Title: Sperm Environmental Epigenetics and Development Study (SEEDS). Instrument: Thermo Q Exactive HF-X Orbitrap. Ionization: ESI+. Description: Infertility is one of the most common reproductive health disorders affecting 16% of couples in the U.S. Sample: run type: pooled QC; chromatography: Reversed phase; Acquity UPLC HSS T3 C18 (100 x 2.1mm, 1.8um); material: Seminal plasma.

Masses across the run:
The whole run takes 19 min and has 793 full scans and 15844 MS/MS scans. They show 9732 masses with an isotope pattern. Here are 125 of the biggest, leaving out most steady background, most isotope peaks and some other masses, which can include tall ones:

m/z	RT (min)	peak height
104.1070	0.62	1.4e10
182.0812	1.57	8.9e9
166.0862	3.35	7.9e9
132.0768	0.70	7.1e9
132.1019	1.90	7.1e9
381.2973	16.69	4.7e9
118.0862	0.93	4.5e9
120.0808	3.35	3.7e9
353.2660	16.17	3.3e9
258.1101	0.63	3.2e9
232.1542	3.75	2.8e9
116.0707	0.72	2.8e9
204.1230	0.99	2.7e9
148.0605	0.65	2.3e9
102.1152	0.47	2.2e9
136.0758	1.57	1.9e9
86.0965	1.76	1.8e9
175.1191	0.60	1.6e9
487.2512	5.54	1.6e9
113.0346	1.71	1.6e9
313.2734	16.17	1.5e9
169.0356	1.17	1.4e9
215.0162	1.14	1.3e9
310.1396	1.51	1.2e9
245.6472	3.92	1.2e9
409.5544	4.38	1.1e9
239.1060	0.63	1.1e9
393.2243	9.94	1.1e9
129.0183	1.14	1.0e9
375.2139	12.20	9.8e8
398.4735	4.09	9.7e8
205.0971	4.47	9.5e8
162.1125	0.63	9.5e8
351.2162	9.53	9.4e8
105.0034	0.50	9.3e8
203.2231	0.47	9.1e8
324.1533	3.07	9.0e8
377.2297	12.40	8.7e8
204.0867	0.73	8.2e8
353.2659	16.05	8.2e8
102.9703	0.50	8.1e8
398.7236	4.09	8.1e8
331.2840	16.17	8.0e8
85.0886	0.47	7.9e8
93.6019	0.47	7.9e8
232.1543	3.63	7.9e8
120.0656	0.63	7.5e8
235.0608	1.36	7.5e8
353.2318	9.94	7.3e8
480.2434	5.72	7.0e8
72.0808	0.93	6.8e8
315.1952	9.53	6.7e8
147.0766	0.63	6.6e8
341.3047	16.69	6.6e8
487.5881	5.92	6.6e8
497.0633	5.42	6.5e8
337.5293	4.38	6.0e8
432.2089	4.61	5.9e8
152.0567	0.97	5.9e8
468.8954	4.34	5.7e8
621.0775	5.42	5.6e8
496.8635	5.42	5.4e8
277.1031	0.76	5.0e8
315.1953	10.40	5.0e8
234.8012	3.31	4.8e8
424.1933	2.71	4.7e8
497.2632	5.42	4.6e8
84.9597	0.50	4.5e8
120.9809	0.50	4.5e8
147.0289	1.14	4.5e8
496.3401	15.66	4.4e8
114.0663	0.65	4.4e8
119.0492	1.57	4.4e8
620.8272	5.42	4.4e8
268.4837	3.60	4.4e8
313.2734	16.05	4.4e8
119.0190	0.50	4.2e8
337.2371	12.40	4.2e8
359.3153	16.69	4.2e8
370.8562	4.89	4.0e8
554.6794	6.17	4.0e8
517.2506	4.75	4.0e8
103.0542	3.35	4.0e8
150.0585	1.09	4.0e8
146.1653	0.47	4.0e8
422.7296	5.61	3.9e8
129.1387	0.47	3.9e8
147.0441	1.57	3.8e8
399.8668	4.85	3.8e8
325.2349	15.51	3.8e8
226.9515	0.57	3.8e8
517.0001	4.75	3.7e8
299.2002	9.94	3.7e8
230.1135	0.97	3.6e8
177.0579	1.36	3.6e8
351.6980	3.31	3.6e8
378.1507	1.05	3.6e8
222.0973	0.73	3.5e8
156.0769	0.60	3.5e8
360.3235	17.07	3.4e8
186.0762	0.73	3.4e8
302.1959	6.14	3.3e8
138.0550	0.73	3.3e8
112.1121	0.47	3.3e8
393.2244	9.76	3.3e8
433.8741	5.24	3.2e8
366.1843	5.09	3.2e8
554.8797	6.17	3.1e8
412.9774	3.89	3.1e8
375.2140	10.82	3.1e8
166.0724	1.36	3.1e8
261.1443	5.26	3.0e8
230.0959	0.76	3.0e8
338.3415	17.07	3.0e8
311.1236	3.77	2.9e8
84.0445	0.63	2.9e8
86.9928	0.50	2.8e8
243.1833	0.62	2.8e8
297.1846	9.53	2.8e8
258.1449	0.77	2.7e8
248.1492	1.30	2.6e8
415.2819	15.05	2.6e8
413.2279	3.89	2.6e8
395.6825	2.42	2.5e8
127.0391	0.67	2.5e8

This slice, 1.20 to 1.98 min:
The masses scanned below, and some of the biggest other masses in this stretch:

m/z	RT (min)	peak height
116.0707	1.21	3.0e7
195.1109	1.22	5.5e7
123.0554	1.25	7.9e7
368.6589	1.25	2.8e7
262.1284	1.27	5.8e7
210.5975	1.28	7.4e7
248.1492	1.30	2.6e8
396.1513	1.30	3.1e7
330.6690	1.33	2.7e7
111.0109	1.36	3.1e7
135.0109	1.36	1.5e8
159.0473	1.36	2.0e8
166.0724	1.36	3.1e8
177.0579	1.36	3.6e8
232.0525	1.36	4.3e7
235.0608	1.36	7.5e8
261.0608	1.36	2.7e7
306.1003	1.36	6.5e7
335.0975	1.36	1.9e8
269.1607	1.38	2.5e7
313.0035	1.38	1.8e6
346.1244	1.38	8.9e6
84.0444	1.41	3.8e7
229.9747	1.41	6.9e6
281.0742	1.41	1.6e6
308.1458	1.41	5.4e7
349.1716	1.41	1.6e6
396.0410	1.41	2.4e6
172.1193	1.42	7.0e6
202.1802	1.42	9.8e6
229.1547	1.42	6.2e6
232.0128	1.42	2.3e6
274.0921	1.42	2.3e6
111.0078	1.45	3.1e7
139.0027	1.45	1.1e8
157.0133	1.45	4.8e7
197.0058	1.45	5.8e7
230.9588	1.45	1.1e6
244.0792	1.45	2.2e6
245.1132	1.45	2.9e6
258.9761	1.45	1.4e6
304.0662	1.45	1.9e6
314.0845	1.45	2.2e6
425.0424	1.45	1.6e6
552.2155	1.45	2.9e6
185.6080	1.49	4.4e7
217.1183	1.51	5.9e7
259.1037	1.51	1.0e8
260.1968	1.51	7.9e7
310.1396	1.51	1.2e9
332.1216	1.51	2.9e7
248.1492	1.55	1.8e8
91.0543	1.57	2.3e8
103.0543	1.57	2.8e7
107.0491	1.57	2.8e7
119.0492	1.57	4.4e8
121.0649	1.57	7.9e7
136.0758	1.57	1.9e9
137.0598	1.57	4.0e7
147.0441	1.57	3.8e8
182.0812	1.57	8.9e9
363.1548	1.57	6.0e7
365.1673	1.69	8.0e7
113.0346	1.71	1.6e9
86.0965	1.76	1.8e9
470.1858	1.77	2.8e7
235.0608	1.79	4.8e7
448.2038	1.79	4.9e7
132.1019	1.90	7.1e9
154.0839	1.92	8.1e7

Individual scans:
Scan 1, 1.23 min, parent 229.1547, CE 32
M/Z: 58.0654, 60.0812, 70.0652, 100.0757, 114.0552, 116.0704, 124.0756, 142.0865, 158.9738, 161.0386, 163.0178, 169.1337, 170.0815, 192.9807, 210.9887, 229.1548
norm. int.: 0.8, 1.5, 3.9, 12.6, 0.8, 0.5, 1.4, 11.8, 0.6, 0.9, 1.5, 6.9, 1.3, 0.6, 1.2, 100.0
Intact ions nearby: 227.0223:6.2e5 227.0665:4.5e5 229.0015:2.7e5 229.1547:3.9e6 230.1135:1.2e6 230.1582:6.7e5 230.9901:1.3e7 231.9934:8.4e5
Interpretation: The ion is C11H21N2O3+.
Peak formulas, by exact mass: m/z 229.1548 C11H21N2O3+ (precursor) | m/z 170.0815 C8H12NO3+ (loss of C3H9N) | m/z 169.1337 C9H17N2O+ (loss of C2H4O2) | m/z 142.0865 C7H12NO2+ (loss of C4H9NO) | m/z 124.0756 C7H10NO+ (loss of C4H11NO2) | m/z 116.0704 C5H10NO2+ (loss of C6H11NO) | m/z 114.0552 C5H8NO2+ (loss of C6H13NO) | m/z 100.0757 C5H10NO+ (loss of C6H11NO2) | m/z 70.0652 C4H8N+ (loss of C7H13NO3) | m/z 60.0812 C3H10N+ (loss of C8H11NO3) | m/z 58.0654 C3H8N+ (loss of C8H13NO3)
Chance of each structure: 0.09 Tmap, CC(C(=O)N1CCCC1C(=O)[O-])[N+](C)(C)C as [M]+ | 0.06 C[N+](C)(C)CC(=O)N1CCCC1CC(=O)O as [M]+ (in silico) | 0.85 other

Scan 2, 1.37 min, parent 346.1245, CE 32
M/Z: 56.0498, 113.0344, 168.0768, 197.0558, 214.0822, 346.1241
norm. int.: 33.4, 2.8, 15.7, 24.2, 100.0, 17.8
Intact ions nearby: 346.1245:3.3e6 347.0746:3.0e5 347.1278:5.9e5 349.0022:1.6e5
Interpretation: [M+H]+ of C13H19N3O8; best candidate, uncertain: 3-(3-amino-3-carboxypropyl)uridine, NC(CCn1c(=O)ccn(C2OC(CO)C(O)C2O)c1=O)C(=O)O.
Peak formulas, by exact mass: m/z 346.1241 C13H20N3O8+ (precursor) | m/z 214.0822 C8H12N3O4+ (loss of C5H8O4) | m/z 197.0558 C8H9N2O4+ (loss of C5H11NO4) | m/z 168.0768 C7H10N3O2+ (loss of C6H10O6) | m/z 56.0498 C3H6N+
Chance of each structure for C13H19N3O8 [M+H]+: 0.66 3-(3-amino-3-carboxypropyl)uridine, NC(CCn1c(=O)ccn(C2OC(CO)C(O)C2O)c1=O)C(=O)O | 0.34 other

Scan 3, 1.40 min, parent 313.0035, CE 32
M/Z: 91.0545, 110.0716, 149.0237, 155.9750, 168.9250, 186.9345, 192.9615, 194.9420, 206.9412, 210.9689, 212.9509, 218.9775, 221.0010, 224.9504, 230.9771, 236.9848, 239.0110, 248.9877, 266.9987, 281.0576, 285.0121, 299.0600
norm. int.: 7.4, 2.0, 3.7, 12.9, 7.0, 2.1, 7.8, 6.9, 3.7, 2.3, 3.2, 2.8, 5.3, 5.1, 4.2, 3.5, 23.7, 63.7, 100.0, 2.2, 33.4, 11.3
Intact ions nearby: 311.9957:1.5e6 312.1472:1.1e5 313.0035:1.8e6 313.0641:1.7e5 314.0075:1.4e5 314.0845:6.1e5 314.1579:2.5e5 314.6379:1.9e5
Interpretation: Likely siloxane background ion.

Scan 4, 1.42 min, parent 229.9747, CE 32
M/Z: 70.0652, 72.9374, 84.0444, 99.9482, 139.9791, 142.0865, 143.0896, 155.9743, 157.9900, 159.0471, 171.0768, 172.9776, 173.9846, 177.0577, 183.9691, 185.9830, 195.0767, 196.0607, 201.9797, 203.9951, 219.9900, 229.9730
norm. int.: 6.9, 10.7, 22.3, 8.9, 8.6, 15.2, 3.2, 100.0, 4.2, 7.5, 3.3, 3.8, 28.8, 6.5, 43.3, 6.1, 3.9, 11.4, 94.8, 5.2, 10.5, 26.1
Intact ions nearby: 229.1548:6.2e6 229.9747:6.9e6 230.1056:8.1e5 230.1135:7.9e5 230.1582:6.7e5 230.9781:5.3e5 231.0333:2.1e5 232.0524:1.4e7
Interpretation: Probably not a sample metabolite as such: iron adduct ion, FeC6H8NO5+.

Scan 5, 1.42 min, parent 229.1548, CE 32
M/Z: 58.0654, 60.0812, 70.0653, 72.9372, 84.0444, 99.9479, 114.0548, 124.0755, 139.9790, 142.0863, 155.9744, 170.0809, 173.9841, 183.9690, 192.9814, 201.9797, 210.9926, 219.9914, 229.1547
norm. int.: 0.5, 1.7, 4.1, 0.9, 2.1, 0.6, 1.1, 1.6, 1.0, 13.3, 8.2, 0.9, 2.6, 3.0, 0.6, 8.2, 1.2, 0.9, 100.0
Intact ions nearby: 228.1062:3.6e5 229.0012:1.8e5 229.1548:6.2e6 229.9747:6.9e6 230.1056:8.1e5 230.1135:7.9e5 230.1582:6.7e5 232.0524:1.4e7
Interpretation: Best ion formula, uncertain: C11H21N2O3+. Class: Carboxylic acids and derivatives.
Peak formulas, by exact mass: m/z 229.1547 C11H21N2O3+ (precursor) | m/z 170.0809 C8H12NO3+ (loss of C3H9N) | m/z 142.0863 C7H12NO2+ (loss of C4H9NO) | m/z 124.0755 C7H10NO+ (loss of C4H11NO2) | m/z 114.0548 C5H8NO2+ (loss of C6H13NO) | m/z 84.0444 C4H6NO+ (loss of C7H15NO2) | m/z 70.0653 C4H8N+ (loss of C7H13NO3) | m/z 60.0812 C3H10N+ (loss of C8H11NO3)

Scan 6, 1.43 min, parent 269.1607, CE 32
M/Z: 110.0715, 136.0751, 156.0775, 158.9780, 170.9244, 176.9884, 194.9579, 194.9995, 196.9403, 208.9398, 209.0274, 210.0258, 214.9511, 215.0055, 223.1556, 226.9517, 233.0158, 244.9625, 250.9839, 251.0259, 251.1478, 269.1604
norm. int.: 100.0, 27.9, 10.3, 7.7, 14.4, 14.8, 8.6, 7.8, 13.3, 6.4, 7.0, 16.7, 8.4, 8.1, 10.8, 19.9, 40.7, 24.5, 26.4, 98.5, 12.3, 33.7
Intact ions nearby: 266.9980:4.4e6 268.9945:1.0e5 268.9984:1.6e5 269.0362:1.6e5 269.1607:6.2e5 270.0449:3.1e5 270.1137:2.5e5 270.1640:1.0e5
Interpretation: Tentatively Histidinyl-Isoleucine, CCC(C)C(NC(=O)C(N)Cc1c[nH]cn1)C(=O)O or a related isomer (C12H20N4O3, [M+H]+). Some main peaks are unassigned, so the spectrum may be mixed.

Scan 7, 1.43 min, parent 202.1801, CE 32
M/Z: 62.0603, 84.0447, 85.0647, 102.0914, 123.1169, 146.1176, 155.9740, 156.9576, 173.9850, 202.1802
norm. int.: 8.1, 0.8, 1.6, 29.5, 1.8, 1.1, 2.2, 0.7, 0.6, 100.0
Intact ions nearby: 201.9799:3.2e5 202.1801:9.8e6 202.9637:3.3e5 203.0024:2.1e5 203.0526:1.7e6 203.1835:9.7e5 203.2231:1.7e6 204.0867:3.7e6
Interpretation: [M+H]+ of C11H23NO2, probably 4-Hydroxy-1-(2-hydroxyethyl)-2,2,6,6-tetramethylpiperidine, CC1(C)CC(O)CC(C)(C)N1CCO. Class: Piperidines.
Peak formulas, by exact mass: m/z 202.1802 C11H24NO2+ (precursor) | m/z 123.1169 C9H15+ | m/z 102.0914 C5H12NO+ (loss of C6H12O) | m/z 85.0647 C5H9O+ (loss of C6H15NO) | m/z 62.0603 C2H8NO+ (loss of C9H16O)
Chance of each structure for C11H23NO2 [M+H]+: 0.78 4-Hydroxy-1-(2-hydroxyethyl)-2,2,6,6-tetramethylpiperidine, CC1(C)CC(O)CC(C)(C)N1CCO | 0.04 1-(2-hydroxyethyl)-2,2,5,6-tetramethylpiperidin-4-ol, CC1C(O)CC(C)(C)N(CCO)C1C | 0.04 1-(2-hydroxyethyl)-2,2,5,5-tetramethylpiperidin-4-ol, CC1(C)CN(CCO)C(C)(C)CC1O | 0.14 other

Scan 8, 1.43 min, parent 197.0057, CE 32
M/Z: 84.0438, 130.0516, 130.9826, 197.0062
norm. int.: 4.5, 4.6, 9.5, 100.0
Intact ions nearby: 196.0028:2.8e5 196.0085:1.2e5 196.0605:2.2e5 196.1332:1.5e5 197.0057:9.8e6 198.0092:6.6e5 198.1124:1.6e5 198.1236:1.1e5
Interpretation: The ion is C6H6NaO6+. Another ion of the same compound would help confirm this.

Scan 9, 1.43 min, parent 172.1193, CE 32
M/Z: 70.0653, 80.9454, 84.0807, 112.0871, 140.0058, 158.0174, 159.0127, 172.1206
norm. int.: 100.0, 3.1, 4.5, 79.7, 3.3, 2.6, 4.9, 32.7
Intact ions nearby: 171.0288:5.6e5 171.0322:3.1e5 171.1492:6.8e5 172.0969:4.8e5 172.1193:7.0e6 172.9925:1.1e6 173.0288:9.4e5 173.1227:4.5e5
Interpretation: C6H14N5O+; most likely C6H13N5O as [M+H]+. No structure assigned.
Peak formulas, by exact mass: m/z 172.1206 C6H14N5O+ (precursor) | m/z 112.0871 C5H10N3+ (loss of CH4N2O) | m/z 70.0653 C4H8N+ (loss of C2H6N4O)

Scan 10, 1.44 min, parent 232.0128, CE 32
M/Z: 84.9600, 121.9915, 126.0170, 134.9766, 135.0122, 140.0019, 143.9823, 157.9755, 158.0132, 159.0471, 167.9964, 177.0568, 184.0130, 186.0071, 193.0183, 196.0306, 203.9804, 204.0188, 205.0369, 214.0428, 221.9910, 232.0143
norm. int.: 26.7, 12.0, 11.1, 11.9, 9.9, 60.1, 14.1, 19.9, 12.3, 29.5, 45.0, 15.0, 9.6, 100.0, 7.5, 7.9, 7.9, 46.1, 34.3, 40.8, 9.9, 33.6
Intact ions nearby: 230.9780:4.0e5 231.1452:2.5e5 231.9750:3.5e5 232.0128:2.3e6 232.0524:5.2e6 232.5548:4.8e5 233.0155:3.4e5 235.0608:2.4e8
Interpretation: Probably not a sample metabolite as such: calcium adduct ion, CaC6H10NO6+. This scan alone may not settle the call. The spectrum may be mixed.

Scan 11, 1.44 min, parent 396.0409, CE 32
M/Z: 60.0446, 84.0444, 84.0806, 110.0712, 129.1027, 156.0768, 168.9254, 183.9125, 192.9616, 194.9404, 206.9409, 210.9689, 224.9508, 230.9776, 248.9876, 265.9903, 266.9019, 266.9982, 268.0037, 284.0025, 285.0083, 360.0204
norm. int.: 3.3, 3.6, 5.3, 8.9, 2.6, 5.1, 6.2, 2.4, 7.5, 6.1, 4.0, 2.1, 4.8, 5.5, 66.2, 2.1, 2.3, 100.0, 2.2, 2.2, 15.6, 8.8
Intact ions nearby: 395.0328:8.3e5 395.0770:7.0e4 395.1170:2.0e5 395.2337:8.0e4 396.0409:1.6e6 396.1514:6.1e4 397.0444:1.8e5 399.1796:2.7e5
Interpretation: Likely siloxane background ion.

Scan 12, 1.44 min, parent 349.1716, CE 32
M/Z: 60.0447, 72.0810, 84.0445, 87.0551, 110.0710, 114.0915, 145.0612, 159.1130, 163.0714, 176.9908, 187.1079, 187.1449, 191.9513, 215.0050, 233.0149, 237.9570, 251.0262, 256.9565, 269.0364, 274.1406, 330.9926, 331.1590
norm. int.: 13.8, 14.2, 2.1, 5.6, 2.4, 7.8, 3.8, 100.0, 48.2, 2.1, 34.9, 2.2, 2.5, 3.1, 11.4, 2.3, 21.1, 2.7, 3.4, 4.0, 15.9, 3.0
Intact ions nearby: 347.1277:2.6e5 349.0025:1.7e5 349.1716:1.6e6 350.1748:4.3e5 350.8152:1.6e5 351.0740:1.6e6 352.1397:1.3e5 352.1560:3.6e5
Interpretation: C13H25N4O7+; most likely C13H24N4O7 as [M+H]+. No structure assigned. Class: Polypeptides.
Peak formulas, by exact mass: m/z 187.1079 C8H15N2O3+ (loss of C5H10N2O4) | m/z 163.0714 C5H11N2O4+ (loss of C8H14N2O3) | m/z 159.1130 C7H15N2O2+ (loss of C6H10N2O5) | m/z 114.0915 C6H12NO+ | m/z 87.0551 C3H7N2O+ | m/z 72.0810 C4H10N+ | m/z 60.0447 C2H6NO+
Chance of each structure for C13H24N4O7 [M+H]+: 0.20 CC(C)C(NC(=O)C(N)CO)C(=O)NC(CO)C(=O)NCC(=O)O (in silico) | 0.80 other

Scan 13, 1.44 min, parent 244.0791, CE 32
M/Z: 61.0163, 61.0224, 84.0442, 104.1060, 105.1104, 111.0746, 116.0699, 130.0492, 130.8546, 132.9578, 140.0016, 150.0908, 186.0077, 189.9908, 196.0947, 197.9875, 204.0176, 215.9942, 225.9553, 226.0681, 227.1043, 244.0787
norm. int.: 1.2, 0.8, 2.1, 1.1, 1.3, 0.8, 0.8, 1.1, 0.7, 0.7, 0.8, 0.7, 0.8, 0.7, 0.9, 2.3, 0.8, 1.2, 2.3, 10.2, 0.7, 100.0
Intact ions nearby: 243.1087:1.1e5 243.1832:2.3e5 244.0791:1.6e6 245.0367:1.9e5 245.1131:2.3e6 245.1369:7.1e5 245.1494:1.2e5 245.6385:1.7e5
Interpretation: Best ion formula, uncertain: C8H15NNaO6+.
Peak formulas, by exact mass: m/z 244.0787 C8H15NNaO6+ (precursor) | m/z 226.0681 C8H13NNaO5+ (loss of H2O) | m/z 130.0492 C5H8NO3+ (loss of C3H7NaO3) | m/z 116.0699 C5H10NO2+ (loss of C3H5NaO4) | m/z 84.0442 C4H6NO+ (loss of C4H9NaO5)

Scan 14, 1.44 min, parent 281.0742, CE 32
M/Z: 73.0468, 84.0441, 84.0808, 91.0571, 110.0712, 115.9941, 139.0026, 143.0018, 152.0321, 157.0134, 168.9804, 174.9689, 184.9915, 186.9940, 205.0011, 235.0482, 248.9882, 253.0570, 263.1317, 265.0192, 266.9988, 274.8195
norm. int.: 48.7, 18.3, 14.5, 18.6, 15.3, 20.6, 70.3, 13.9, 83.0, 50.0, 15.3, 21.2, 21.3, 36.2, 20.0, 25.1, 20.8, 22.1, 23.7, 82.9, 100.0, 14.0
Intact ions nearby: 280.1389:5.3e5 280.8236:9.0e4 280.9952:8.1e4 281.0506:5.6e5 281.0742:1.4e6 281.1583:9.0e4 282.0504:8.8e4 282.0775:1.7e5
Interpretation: Likely siloxane background ion. This scan alone may not settle the call.

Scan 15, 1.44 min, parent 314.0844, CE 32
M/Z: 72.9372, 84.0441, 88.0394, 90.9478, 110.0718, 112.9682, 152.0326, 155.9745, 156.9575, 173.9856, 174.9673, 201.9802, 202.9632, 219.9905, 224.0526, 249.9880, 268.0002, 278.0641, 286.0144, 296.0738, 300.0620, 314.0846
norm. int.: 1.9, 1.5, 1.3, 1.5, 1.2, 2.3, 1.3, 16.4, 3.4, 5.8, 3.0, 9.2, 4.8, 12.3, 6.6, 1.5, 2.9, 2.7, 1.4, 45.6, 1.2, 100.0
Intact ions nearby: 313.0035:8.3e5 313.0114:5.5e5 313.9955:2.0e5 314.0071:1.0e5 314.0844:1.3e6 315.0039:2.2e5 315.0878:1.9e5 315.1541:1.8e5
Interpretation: Tentatively N-Fructosyl pyroglutamate, O=C(O)C1CCC(=O)N1CC1(O)OC(CO)C(O)C1O or a related isomer (C11H17NO8, [M+Na]+).
Peak formulas, by exact mass: m/z 314.0846 C11H17NNaO8+ (precursor) | m/z 296.0738 C11H15NNaO7+ (loss of H2O) | m/z 224.0526 C8H11NNaO5+ (loss of C3H6O3)

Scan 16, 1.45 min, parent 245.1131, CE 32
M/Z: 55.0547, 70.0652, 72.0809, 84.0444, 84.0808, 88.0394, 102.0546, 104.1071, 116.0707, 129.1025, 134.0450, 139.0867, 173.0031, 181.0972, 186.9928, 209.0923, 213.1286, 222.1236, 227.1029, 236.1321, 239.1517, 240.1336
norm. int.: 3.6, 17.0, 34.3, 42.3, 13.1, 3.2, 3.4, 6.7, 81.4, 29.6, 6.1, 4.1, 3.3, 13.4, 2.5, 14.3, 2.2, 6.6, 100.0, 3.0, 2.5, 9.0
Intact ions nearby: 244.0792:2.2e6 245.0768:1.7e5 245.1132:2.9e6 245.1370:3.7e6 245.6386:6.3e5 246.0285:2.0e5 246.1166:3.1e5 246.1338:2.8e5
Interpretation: Tentatively Glu-Pro, NC(CCC(=O)O)C(=O)N1CCCC1C(=O)O or a related isomer (C10H16N2O5, [M+H]+). Class: Carboxylic acids and derivatives. The spectrum may be mixed.
Peak formulas, by exact mass: m/z 227.1029 C10H15N2O4+ (loss of H2O) | m/z 209.0923 C10H13N2O3+ (loss of 2 H2O) | m/z 181.0972 C9H13N2O2+ (loss of CH2O2 + H2O) | m/z 139.0867 C7H11N2O+ (loss of C3H6O4) | m/z 134.0450 C4H8NO4+ (loss of C6H9NO) | m/z 129.1025 C6H13N2O+ (loss of C4H4O4) | m/z 116.0707 C5H10NO2+ (loss of C5H7NO3) | m/z 104.1071 C5H14NO+ (loss of C5H3NO4) | m/z 84.0808 C5H10N+ (loss of C5H7NO5) | m/z 84.0444 C4H6NO+ (loss of C6H11NO4) | m/z 72.0809 C4H10N+ (loss of C6H7NO5) | m/z 70.0652 C4H8N+ (loss of C6H9NO5)

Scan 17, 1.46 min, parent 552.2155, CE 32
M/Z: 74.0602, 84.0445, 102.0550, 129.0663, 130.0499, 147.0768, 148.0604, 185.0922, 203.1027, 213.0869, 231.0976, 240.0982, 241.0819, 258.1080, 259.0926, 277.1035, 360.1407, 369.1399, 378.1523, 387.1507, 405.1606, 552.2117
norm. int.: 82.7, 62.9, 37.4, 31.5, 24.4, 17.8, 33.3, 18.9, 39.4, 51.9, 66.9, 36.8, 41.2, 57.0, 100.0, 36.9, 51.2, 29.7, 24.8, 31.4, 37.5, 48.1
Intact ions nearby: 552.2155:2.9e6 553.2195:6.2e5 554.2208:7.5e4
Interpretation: C20H34N5O13+; most likely C20H33N5O13 as [M+H]+. No structure assigned.
Peak formulas, by exact mass: m/z 552.2117 C20H34N5O13+ (precursor) | m/z 360.1407 C14H22N3O8+ (loss of C6H12N2O5) | m/z 277.1035 C10H17N2O7+ | m/z 259.0926 C10H15N2O6+ | m/z 258.1080 C10H16N3O5+ | m/z 241.0819 C10H13N2O5+ | m/z 240.0982 C10H14N3O4+ | m/z 231.0976 C9H15N2O5+ | m/z 213.0869 C9H13N2O4+ | m/z 203.1027 C8H15N2O4+ | m/z 185.0922 C8H13N2O3+ | m/z 148.0604 C5H10NO4+ | m/z 147.0768 C5H11N2O3+ | m/z 130.0499 C5H8NO3+ | m/z 129.0663 C5H9N2O2+ | m/z 102.0550 C4H8NO2+ | m/z 84.0445 C4H6NO+ | m/z 74.0602 C3H8NO+
Chance of each structure for C20H33N5O13 [M+H]+: 0.10 CC(O)C(NC(=O)C(CO)NC(=O)C(N)CO)C(=O)NC(CCC(=O)O)C(=O)NC(CCC(=O)O)C(=O)O (in silico) | 0.90 other

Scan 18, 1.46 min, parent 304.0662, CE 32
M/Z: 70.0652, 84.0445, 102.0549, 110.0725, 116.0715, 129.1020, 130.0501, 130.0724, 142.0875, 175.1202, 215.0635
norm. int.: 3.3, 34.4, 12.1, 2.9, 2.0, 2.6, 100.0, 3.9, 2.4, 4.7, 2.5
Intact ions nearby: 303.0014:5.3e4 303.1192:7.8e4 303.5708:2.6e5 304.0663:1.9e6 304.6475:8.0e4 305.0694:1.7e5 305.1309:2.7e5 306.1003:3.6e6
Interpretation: Best ion formula, uncertain: C11H14NO9+.
Peak formulas, by exact mass: m/z 130.0501 C5H8NO3+ (loss of C6H6O6) | m/z 102.0549 C4H8NO2+ | m/z 84.0445 C4H6NO+

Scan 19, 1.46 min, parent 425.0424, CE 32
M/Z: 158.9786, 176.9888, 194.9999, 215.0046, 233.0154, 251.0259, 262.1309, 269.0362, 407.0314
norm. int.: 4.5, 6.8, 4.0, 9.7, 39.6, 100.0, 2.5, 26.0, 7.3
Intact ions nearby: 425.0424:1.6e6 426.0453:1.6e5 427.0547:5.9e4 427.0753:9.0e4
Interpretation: Level 4: C11H12N4O14 | [M+H]+.
Peak formulas, by exact mass: m/z 407.0314 C11H11N4O13+ (loss of H2O) | m/z 269.0362 C5H9N4O9+ (loss of C6H4O5) | m/z 251.0259 C5H7N4O8+ (loss of C6H6O6) | m/z 233.0154 C5H5N4O7+ (loss of C6H8O7) | m/z 215.0046 C5H3N4O6+

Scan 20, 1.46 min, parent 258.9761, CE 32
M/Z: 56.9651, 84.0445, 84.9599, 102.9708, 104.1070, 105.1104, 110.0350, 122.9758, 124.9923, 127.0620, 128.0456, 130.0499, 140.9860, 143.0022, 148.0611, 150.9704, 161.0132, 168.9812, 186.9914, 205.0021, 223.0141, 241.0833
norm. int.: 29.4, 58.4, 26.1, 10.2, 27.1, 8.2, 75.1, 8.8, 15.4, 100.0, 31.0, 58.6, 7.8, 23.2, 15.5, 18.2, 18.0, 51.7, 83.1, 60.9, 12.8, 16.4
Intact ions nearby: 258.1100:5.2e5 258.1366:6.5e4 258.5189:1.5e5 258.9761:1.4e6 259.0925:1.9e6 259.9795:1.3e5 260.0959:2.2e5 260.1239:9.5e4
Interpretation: No confident formula. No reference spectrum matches. The spectrum may be mixed.

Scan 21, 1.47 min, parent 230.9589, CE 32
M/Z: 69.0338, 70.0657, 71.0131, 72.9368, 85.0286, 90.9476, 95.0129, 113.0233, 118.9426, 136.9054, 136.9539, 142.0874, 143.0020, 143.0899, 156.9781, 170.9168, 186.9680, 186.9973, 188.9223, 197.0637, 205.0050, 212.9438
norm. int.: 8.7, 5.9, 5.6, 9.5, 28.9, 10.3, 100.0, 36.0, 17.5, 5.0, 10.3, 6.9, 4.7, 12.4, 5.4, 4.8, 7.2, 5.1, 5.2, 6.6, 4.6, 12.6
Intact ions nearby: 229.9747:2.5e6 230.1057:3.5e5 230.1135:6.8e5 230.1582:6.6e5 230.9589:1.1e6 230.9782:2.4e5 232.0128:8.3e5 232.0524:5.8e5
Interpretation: Small ions: 95.0129 C5H3O2+. No confident formula. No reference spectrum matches.

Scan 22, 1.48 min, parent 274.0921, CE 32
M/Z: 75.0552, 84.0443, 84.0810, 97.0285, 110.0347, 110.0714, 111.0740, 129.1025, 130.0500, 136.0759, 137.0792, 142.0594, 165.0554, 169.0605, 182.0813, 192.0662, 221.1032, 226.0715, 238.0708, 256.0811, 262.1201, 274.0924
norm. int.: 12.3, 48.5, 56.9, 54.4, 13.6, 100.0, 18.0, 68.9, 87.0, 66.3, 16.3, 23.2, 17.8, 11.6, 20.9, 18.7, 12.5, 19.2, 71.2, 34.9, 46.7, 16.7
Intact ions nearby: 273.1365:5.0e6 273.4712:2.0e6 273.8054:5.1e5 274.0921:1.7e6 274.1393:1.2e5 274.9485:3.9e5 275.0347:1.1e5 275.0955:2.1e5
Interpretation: Best ion formula, uncertain: C11H16NO7+. The spectrum may be mixed.
Peak formulas, by exact mass: m/z 274.0924 C11H16NO7+ (precursor) | m/z 256.0811 C11H14NO6+ (loss of H2O) | m/z 238.0708 C11H12NO5+ (loss of 2 H2O) | m/z 226.0715 C10H12NO5+ (loss of CH4O2) | m/z 192.0662 C10H10NO3+ | m/z 182.0813 C9H12NO3+ (loss of C2H4O4) | m/z 165.0554 C9H9O3+ (loss of C2H7NO4) | m/z 136.0759 C8H10NO+ (loss of C3H6O6) | m/z 130.0500 C5H8NO3+ (loss of C6H8O4) | m/z 97.0285 C5H5O2+ (loss of C6H11NO5) | m/z 84.0810 C5H10N+ (loss of C6H6O7) | m/z 84.0443 C4H6NO+ (loss of C7H10O6)

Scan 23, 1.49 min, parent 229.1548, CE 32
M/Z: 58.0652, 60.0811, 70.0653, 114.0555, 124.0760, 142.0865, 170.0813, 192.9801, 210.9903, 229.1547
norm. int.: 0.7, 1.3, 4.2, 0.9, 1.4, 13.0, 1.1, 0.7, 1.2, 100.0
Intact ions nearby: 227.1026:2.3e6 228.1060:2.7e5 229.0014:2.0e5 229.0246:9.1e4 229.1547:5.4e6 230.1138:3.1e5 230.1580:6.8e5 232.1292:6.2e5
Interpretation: [M]+ of C11H21N2O3, probably Tmap, CC(C(=O)N1CCCC1C(=O)[O-])[N+](C)(C)C. Class: Carboxylic acids and derivatives.
Peak formulas, by exact mass: m/z 229.1547 C11H21N2O3+ (precursor) | m/z 170.0813 C8H12NO3+ (loss of C3H9N) | m/z 142.0865 C7H12NO2+ (loss of C4H9NO) | m/z 124.0760 C7H10NO+ (loss of C4H11NO2) | m/z 114.0555 C5H8NO2+ (loss of C6H13NO) | m/z 70.0653 C4H8N+ pyrrolinium (proline/pyrrolidine immonium) | m/z 60.0811 C3H10N+ protonated trimethylamine | m/z 58.0652 C3H8N+ (loss of C8H13NO3)
Chance of each structure for C11H20N2O3 [M]+: 0.70 Tmap, CC(C(=O)N1CCCC1C(=O)[O-])[N+](C)(C)C | 0.30 other

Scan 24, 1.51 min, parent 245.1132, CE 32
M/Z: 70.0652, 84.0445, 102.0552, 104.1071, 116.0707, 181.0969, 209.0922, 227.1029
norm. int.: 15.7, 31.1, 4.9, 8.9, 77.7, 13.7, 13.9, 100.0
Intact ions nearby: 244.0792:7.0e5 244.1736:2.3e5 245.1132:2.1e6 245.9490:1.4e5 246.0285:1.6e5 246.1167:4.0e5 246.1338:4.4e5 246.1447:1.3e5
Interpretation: Tentatively Glu-Pro, NC(CCC(=O)O)C(=O)N1CCCC1C(=O)O or a related isomer (C10H16N2O5, [M+H]+). Class: Carboxylic acids and derivatives.
Peak formulas, by exact mass: m/z 227.1029 C10H15N2O4+ (loss of H2O) | m/z 209.0922 C10H13N2O3+ (loss of 2 H2O) | m/z 181.0969 C9H13N2O2+ (loss of CH2O2 + H2O) | m/z 116.0707 C5H10NO2+ (loss of C5H7NO3) | m/z 104.1071 C5H14NO+ (loss of C5H3NO4) | m/z 102.0552 C4H8NO2+ (loss of C6H9NO3) | m/z 84.0445 C4H6NO+ (loss of C6H11NO4) | m/z 70.0652 C4H8N+ (loss of C6H9NO5)

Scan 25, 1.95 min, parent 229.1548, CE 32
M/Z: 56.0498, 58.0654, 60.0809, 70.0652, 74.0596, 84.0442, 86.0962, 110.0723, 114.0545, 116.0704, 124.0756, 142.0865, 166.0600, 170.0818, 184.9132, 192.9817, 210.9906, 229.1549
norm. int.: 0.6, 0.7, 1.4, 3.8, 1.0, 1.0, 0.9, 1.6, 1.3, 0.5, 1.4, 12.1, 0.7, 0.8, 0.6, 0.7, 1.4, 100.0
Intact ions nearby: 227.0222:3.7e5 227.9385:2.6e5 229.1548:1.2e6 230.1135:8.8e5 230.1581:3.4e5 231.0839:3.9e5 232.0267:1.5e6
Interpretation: The ion is C11H21N2O3+.
Peak formulas, by exact mass: m/z 229.1549 C11H21N2O3+ (precursor) | m/z 170.0818 C8H12NO3+ (loss of C3H9N) | m/z 142.0865 C7H12NO2+ (loss of C4H9NO) | m/z 124.0756 C7H10NO+ (loss of C4H11NO2) | m/z 116.0704 C5H10NO2+ (loss of C6H11NO) | m/z 114.0545 C5H8NO2+ (loss of C6H13NO) | m/z 86.0962 C5H12N+ (loss of C6H9NO3) | m/z 84.0442 C4H6NO+ (loss of C7H15NO2) | m/z 74.0596 C3H8NO+ (loss of C8H13NO2) | m/z 70.0652 C4H8N+ (loss of C7H13NO3) | m/z 60.0809 C3H10N+ (loss of C8H11NO3) | m/z 58.0654 C3H8N+ (loss of C8H13NO3) | m/z 56.0498 C3H6N+ (loss of C8H15NO3)

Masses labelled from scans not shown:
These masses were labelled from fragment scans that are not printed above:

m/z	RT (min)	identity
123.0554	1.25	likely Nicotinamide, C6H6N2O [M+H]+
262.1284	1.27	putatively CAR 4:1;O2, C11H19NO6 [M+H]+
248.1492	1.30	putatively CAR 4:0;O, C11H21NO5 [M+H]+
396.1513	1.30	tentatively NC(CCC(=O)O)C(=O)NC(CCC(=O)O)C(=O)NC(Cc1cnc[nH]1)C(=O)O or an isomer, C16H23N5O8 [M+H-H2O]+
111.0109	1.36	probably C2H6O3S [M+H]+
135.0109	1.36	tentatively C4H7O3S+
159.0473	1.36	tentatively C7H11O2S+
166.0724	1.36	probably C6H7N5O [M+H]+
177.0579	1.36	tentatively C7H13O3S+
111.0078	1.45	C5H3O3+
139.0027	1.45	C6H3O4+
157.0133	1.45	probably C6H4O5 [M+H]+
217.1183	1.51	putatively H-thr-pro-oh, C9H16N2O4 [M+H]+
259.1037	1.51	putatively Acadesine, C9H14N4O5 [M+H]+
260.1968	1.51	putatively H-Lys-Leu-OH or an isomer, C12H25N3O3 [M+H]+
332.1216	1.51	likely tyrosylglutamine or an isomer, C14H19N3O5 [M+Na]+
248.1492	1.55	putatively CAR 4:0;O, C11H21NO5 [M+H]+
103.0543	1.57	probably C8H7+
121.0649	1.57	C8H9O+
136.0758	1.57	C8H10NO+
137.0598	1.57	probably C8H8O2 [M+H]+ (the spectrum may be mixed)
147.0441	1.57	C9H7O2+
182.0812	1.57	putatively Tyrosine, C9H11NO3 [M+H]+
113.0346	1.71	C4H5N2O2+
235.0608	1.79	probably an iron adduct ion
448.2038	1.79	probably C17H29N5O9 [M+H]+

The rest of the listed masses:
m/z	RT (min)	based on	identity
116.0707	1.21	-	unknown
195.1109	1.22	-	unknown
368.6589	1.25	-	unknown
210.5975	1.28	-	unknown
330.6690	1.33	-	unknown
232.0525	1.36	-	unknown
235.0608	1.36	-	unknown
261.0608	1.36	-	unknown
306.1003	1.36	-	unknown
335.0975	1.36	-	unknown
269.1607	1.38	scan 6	tentatively Histidinyl-Isoleucine or an isomer, C12H20N4O3 [M+H]+ (the spectrum may be mixed)
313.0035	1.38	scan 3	probably a siloxane background ion
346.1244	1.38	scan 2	tentatively 3-(3-amino-3-carboxypropyl)uridine, C13H19N3O8 [M+H]+
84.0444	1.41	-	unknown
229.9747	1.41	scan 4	probably an iron adduct ion
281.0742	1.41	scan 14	probably a siloxane background ion
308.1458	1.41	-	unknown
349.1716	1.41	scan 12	probably C13H24N4O7 [M+H]+
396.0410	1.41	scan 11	probably a siloxane background ion
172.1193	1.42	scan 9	probably C6H13N5O [M+H]+
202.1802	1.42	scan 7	likely 4-Hydroxy-1-(2-hydroxyethyl)-2,2,6,6-tetramethylpiperidine, C11H23NO2 [M+H]+, usually a lab contaminant
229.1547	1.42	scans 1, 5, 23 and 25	likely Tmap, C11H21N2O3 [M]+
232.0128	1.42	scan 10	probably a calcium adduct ion
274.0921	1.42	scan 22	tentatively C11H16NO7+ (the spectrum may be mixed)
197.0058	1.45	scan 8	probably C6H6NaO6+
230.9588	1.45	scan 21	unknown
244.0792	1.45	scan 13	tentatively C8H15NNaO6+
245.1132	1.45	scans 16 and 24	tentatively Glu-Pro or an isomer, C10H16N2O5 [M+H]+ (the spectrum may be mixed)
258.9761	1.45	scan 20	unknown
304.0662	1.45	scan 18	tentatively C11H14NO9+
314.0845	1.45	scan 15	tentatively N-Fructosyl pyroglutamate or an isomer, C11H17NO8 [M+Na]+
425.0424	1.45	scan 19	probably C11H12N4O14 [M+H]+
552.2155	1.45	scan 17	probably C20H33N5O13 [M+H]+
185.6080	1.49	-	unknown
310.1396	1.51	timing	probably [M+H]+ of the molecule that gives 332.1216 (likely tyrosylglutamine or an isomer)
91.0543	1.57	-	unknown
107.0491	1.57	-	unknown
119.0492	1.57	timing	probably [M+H-H2O]+ of the molecule that gives 137.0598 (C8H8O2)
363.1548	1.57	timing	probably [2M+H]+ of the molecule that gives 182.0812 (putatively Tyrosine)
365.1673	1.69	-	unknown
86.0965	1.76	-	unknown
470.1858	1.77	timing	probably [M+Na]+ of the molecule that gives 448.2038 (C17H29N5O9)
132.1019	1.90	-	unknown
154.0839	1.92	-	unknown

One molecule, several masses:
- At 1.51 min, 2 masses probably come from one molecule, likely tyrosylglutamine or an isomer (C14H19N3O5): 332.1216 [M+Na]+ and 310.1396 [M+H]+.
- At 1.57 min, 2 masses probably come from one molecule, putatively Tyrosine (C9H11NO3): 182.0812 [M+H]+ and 363.1548 [2M+H]+.
- At 1.57 min, 2 masses probably come from one molecule, C8H8O2: 137.0598 [M+H]+ and 119.0492 [M+H-H2O]+.
- At 1.79 min, 2 masses probably come from one molecule, C17H29N5O9: 448.2038 [M+H]+ and 470.1858 [M+Na]+.